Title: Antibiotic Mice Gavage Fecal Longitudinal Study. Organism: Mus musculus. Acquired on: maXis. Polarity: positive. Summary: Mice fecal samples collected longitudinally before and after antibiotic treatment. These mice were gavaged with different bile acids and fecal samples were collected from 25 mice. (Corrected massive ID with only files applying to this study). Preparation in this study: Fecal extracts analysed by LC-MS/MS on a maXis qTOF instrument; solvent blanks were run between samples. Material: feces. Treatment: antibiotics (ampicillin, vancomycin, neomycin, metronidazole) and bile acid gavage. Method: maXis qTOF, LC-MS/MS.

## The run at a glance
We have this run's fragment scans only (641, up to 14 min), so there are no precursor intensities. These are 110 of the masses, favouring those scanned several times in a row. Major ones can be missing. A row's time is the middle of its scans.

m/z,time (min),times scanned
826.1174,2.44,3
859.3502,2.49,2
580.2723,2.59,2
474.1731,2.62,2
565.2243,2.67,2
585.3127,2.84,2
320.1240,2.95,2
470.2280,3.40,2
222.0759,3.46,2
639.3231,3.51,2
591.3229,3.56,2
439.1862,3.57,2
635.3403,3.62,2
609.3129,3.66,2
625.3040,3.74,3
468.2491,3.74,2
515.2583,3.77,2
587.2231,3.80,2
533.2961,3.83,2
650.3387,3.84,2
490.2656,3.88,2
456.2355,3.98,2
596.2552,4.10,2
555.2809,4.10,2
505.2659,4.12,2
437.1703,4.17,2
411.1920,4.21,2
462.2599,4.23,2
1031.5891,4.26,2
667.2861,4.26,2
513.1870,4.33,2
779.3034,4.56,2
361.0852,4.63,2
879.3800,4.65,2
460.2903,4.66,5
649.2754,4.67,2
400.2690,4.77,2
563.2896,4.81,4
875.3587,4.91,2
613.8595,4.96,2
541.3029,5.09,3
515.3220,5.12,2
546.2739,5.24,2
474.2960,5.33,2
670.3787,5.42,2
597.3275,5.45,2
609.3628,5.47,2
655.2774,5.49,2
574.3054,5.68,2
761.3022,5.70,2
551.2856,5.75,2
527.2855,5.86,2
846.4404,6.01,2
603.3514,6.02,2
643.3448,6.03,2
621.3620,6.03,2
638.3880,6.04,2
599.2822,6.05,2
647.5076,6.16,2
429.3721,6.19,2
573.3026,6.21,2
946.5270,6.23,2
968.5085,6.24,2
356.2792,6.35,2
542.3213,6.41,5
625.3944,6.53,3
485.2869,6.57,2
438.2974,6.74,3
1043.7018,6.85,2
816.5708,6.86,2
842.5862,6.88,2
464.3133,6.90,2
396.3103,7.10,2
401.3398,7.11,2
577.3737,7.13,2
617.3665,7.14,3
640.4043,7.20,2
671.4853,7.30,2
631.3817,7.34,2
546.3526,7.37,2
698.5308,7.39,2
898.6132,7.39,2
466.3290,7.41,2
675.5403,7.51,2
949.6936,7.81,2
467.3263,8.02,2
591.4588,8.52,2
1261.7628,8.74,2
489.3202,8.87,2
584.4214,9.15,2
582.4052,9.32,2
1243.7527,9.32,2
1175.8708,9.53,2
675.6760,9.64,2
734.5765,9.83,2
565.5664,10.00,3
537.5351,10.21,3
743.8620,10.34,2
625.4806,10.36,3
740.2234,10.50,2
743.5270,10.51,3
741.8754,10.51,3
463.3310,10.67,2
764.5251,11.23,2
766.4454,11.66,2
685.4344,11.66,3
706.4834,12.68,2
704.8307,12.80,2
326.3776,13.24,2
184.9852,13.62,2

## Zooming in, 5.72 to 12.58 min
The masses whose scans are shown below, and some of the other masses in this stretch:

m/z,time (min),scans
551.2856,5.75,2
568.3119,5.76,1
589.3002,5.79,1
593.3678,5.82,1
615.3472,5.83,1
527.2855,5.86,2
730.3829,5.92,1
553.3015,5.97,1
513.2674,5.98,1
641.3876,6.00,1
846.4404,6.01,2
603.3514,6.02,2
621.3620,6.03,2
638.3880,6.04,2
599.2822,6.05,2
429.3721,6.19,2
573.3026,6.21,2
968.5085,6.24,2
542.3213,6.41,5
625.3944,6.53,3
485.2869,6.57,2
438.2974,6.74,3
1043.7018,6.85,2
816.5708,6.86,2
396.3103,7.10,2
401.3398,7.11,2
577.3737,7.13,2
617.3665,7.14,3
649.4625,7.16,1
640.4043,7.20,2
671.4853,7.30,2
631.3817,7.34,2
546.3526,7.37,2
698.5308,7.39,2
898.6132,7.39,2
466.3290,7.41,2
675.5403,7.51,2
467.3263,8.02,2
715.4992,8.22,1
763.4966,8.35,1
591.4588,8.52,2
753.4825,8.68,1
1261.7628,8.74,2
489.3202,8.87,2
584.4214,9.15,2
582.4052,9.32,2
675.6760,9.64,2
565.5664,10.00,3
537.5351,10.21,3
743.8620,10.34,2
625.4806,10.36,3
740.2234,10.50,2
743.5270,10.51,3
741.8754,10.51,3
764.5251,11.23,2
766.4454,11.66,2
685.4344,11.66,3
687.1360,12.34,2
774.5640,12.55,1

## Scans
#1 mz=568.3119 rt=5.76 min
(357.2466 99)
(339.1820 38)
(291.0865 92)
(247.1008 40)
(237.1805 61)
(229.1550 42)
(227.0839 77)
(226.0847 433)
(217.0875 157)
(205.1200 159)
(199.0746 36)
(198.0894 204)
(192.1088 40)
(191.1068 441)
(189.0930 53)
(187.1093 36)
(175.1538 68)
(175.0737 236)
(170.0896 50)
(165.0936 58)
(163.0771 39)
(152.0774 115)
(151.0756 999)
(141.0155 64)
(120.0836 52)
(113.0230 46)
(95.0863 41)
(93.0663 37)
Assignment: Ion C29H46NO10+, likely [M+NH4]+ of C29H42O10; structure open. This scan alone may not settle the call. (p = 0.91).
Annotated peaks: 95.0863 C7H11+; 113.0230 C5H5O3+; 151.0756 C9H11O2+; 191.1068 C12H15O2+; 198.0894 C10H14O4+•; 217.0875 C16H11N+•; 291.0865 C15H15O6+

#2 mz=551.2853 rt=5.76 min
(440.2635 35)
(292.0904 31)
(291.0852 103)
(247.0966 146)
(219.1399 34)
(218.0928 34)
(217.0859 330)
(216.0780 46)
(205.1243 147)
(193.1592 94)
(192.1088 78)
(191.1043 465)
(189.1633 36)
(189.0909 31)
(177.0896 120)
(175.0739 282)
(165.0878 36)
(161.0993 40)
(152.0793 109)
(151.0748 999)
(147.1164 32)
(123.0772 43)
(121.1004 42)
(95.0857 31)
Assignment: Elutes with scan 1, and together they fit one molecule, C29H42O10, as [M+NH4]+ there and [M+H]+ here. That would make the ion C29H43O10+.
Annotated peaks: 121.1004 C9H13+; 151.0748 C9H11O2+; 193.1592 C13H21O+; 217.0859 C13H13O3+; 247.0966 C14H15O4+; 291.0852 C15H15O6+

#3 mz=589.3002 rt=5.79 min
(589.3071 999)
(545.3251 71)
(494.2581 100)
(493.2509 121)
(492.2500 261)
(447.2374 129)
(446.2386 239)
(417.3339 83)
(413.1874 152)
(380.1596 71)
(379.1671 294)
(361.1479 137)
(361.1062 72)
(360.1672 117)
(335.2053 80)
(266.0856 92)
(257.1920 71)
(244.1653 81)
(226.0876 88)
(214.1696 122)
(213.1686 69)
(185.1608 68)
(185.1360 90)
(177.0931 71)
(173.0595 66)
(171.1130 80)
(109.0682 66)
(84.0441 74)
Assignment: Small ions: 171.1130 C8H15N2O2+, 84.0441 C4H6NO+. Possible markers: 84.0441 (glutamate or glutamine fragment). No formula scored well. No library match.

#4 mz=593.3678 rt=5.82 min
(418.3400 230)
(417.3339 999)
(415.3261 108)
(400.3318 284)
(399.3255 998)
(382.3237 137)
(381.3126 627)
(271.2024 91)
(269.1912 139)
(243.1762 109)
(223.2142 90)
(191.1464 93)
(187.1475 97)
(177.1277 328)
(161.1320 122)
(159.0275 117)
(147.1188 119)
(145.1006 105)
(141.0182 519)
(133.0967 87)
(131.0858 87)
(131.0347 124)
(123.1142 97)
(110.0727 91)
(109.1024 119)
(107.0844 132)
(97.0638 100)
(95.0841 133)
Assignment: Composition C33H53O9+; not identified further. This scan alone may not settle the call.

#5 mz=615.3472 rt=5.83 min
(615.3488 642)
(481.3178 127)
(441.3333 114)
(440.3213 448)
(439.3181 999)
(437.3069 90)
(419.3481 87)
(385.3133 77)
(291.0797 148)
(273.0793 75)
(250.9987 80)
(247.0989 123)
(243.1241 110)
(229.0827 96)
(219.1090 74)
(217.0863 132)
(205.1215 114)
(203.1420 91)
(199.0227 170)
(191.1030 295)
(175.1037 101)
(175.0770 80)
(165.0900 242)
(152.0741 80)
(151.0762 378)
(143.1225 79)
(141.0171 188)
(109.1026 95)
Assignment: Ion formula probably C33H52NaO9+. This scan alone may not settle the call. (p = 0.69).
Annotated peaks: 151.0762 C9H11O2+; 165.0900 C10H13O2+; 199.0227 C8H7O6+; 203.1420 C14H19O+; 205.1215 C13H17O2+; 217.0863 C13H13O3+; 229.0827 C12H14NaO3+; 419.3481 C25H48NaO3+ loss of C8H4O6; 439.3181 C27H44NaO3+ loss of C6H8O6; 441.3333 C27H46NaO3+ loss of C6H6O6; 615.3488 precursor

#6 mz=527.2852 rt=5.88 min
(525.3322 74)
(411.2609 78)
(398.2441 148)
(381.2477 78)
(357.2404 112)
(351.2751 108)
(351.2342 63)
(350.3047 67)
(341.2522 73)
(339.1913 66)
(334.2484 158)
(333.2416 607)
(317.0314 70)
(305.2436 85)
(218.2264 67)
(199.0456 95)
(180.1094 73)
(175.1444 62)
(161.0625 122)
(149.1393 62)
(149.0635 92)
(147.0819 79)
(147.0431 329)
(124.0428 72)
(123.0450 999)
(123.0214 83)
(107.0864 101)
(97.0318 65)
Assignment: Ion formula probably C27H43O10+. This scan alone may not settle the call.

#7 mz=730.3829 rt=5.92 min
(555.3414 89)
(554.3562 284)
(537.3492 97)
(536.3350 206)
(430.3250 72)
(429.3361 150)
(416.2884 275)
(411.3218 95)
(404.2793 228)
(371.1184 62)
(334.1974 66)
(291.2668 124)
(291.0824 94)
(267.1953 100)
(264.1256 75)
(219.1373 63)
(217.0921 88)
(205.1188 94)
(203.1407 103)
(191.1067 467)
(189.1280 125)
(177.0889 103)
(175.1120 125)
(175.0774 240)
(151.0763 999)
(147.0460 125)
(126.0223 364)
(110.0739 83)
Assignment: Ion formula probably C36H60NO12S+. This scan alone may not settle the call.

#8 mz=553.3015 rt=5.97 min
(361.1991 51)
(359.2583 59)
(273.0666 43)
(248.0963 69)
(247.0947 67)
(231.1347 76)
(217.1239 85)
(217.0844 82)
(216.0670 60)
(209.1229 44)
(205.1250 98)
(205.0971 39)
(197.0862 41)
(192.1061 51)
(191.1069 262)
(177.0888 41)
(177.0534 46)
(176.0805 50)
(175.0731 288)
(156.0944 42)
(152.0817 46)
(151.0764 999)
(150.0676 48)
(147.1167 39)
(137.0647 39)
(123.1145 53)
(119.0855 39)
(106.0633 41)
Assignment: Ion formula probably C29H45O10+. Another ion of the same compound would help confirm this.

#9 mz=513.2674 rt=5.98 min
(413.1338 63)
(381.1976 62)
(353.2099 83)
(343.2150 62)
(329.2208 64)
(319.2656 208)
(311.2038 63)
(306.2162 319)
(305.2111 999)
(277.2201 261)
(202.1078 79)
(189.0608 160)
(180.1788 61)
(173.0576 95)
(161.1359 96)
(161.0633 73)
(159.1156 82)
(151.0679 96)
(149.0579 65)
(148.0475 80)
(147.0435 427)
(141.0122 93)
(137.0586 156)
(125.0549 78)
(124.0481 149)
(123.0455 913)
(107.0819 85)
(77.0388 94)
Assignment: Small ions: 107.0819 C3H11N2O2+, 77.0388 C6H5+. No formula scored well. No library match.

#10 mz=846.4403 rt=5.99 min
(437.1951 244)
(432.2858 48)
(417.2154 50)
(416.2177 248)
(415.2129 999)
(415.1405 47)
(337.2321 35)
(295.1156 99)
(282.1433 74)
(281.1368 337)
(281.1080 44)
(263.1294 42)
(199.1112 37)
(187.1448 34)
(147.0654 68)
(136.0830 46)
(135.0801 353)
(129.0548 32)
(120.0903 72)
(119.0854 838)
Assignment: Ion formula probably C48H64NO12+. Another ion of the same compound would help confirm this. (p = 0.76).
Annotated peaks: 119.0854 C9H11+; 135.0801 C9H11O+; 147.0654 C6H11O4+; 415.2129 C27H29NO3+•; 437.1951 C26H29O6+

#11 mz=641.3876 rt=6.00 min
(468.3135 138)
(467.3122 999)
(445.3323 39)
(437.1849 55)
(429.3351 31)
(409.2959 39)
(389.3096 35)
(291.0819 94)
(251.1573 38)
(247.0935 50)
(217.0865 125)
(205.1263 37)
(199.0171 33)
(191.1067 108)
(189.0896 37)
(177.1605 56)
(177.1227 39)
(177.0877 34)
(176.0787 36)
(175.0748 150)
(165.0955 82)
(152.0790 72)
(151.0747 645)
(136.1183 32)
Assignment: Ion formula probably C34H57O11+. This scan alone may not settle the call. Much of the strong signal is not assigned to this ion.

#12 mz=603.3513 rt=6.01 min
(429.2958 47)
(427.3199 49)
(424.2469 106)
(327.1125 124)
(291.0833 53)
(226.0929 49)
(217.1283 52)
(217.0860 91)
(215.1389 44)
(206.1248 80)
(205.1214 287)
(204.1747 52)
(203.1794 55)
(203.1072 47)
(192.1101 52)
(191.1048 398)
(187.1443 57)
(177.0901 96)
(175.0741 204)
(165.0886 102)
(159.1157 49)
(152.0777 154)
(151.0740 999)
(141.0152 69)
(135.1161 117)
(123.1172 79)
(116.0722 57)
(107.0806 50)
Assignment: Ion formula probably C34H51O9+. This scan alone may not settle the call.

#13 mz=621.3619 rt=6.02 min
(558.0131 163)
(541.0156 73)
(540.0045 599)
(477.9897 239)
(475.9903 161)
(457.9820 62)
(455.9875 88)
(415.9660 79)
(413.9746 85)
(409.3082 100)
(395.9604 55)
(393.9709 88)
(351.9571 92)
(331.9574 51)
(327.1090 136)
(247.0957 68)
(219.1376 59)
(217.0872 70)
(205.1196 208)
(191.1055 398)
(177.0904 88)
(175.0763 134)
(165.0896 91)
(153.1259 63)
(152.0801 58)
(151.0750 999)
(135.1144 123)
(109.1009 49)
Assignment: Composition C34H53O10+; not identified further. This scan alone may not settle the call.

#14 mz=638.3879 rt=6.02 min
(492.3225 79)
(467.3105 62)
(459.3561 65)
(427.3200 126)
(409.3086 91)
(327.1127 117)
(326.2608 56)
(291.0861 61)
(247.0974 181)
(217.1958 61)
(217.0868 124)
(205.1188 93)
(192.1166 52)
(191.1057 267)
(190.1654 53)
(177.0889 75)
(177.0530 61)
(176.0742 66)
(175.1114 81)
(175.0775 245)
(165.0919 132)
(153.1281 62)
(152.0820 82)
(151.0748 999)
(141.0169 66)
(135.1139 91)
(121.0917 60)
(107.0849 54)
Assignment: Ion formula probably C34H56NO10+. This scan alone may not settle the call. (p = 0.79).
Annotated peaks: 107.0849 C8H11+; 151.0748 C9H11O2+; 153.1281 C10H17O+; 175.1114 C12H15O+; 191.1057 C12H15O2+; 217.1958 C16H25+; 291.0861 C15H15O6+; 409.3086 C28H41O2+; 427.3200 C28H43O3+

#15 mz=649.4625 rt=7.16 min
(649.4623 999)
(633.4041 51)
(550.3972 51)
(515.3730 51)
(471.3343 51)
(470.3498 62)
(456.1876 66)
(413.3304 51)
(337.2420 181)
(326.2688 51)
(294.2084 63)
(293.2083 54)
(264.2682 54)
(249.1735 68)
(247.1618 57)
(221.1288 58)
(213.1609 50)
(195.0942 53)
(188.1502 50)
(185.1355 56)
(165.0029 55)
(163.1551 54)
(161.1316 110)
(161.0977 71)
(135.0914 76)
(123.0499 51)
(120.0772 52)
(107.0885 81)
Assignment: Small ions: 163.1551 C6H19N4O+, 135.0914 C8H11N2+. No formula scored well. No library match.

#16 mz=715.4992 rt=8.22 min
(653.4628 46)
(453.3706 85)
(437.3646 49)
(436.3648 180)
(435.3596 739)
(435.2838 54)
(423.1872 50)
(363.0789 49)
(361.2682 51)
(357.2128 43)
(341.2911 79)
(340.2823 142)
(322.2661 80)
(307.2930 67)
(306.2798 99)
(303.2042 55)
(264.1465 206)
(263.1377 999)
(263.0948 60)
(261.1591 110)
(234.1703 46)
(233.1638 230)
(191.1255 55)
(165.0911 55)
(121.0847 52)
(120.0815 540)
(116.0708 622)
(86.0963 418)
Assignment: Ion C40H67N4O7+, likely [M+H]+ of C40H66N4O7; structure open. (p = 0.95). Class: Polypeptides.
Annotated peaks: 86.0963 C5H12N+; 116.0708 C5H10NO2+; 120.0815 C8H10N+; 165.0911 C10H13O2+; 233.1638 C14H21N2O+; 234.1703 C11H24NO4+; 261.1591 C15H21N2O2+; 264.1465 C14H20N2O3+•; 306.2798 C20H36NO+; 341.2911 C18H37N4O2+; 357.2128 C16H29N4O5+; 361.2682 C18H37N2O5+; 423.1872 C19H27N4O7+; 435.2838 C24H39N2O5+; 435.3596 C29H45N3+•; 653.4628 C38H61N4O5+ loss of C2H6O2

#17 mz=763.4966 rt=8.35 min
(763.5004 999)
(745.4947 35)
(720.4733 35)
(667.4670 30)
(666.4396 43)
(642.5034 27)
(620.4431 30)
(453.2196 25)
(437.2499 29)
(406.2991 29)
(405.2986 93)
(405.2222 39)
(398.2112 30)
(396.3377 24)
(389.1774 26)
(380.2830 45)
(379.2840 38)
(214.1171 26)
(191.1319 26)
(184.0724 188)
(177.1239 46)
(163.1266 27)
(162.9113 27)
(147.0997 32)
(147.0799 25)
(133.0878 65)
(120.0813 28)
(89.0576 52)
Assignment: Small ions: 147.0799 C10H11O+. No formula scored well. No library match.

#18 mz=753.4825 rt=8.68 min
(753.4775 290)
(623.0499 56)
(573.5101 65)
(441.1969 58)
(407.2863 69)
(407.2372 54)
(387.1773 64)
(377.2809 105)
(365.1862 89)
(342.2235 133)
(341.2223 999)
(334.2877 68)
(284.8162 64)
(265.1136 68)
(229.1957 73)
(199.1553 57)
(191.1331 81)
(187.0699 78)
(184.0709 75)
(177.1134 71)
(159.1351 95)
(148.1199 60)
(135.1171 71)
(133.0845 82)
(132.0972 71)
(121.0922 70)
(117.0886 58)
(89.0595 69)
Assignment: Small ions: 135.1171 C10H15+, 89.0595 C4H9O2+. No formula scored well. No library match.

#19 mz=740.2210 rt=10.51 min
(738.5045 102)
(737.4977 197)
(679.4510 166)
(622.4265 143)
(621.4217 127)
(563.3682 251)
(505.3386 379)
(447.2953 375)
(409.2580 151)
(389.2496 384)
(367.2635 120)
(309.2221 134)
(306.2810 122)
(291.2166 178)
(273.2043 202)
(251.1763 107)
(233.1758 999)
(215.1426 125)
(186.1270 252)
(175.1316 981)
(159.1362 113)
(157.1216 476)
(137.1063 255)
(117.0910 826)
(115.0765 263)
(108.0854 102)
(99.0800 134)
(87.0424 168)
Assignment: Small ions: 117.0910 C6H13O2+, 99.0800 C6H11O+. No formula scored well. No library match.

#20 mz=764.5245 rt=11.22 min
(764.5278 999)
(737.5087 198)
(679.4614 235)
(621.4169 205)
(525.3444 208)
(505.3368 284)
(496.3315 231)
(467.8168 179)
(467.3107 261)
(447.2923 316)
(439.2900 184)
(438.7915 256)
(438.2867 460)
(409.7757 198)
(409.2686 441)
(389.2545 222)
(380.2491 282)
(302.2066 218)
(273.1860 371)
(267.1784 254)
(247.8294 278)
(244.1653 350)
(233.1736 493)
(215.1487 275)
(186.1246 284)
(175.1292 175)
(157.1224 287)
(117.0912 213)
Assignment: Small ions: 157.1224 C9H17O2+, 117.0912 C6H13O2+. No formula scored well. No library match.

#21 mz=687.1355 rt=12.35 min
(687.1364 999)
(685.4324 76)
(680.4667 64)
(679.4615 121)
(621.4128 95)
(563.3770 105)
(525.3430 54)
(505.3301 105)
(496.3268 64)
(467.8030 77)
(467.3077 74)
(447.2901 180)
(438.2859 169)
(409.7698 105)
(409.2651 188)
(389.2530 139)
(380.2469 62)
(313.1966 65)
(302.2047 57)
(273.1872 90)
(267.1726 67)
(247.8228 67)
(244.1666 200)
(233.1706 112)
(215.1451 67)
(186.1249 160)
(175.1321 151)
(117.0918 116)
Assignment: Ranked ion formulas (unconfirmed): C32H39BrCl2N2NaO4+, score 0.19. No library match.

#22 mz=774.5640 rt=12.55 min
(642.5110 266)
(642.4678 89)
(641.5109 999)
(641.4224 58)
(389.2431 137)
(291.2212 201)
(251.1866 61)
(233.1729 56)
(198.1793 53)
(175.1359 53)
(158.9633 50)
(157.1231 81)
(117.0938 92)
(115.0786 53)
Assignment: Ion formula probably C42H81NO9P+. (p = 0.55).
Annotated peaks: 157.1231 C9H17O2+; 641.5109 C34H74O8P+ loss of C8H7NO; 642.4678 C32H69NO9P+ loss of C10H12; 642.5110 C41H71O3P+•

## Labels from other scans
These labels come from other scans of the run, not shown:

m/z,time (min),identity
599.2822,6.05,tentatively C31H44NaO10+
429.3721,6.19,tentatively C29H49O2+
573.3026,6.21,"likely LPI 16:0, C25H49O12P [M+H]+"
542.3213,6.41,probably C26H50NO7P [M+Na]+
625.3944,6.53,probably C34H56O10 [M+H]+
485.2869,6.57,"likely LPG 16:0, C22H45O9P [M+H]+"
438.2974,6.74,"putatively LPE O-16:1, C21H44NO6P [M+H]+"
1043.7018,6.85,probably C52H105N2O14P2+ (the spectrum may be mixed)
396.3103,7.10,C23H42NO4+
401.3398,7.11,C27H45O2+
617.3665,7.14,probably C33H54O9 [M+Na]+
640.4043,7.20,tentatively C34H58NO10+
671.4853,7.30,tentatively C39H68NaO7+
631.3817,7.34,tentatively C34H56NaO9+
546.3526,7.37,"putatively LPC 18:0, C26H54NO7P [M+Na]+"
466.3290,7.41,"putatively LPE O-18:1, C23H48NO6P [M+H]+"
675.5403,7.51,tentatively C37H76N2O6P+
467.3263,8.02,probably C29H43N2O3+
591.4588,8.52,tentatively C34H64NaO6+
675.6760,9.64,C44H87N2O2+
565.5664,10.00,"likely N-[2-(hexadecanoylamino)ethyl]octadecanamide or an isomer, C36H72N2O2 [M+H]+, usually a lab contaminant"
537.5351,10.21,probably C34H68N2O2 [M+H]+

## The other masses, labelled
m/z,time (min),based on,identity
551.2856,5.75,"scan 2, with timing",probably [M+H]+ of the molecule that gives 568.3119 (C29H42O10)
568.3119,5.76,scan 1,probably C29H42O10 [M+NH4]+
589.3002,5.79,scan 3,unknown
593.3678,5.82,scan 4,probably C33H53O9+
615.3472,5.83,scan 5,tentatively C33H52NaO9+
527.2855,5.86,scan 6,tentatively C27H43O10+
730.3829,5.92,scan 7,tentatively C36H60NO12S+
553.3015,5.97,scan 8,tentatively C29H45O10+
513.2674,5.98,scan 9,unknown
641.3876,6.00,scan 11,tentatively C34H57O11+ (the spectrum may be mixed)
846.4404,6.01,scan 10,tentatively C48H64NO12+
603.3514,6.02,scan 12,tentatively C34H51O9+
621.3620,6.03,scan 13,probably C34H53O10+
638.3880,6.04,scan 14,tentatively C34H56NO10+
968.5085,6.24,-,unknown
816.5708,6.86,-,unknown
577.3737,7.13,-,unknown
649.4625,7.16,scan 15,unknown
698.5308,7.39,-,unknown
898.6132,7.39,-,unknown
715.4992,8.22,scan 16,probably C40H66N4O7 [M+H]+
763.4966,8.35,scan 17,unknown
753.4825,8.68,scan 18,unknown
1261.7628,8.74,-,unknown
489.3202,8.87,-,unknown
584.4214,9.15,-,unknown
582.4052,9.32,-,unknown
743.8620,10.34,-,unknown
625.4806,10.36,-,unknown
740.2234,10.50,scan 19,unknown
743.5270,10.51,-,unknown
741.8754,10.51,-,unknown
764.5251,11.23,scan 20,unknown
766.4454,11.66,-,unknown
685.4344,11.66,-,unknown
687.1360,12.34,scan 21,unknown
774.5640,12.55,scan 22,tentatively C42H81NO9P+

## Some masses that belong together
- At 5.76 min, 2 masses probably come from one molecule, C29H42O10: 568.3119 [M+NH4]+ and 551.2856 [M+H]+.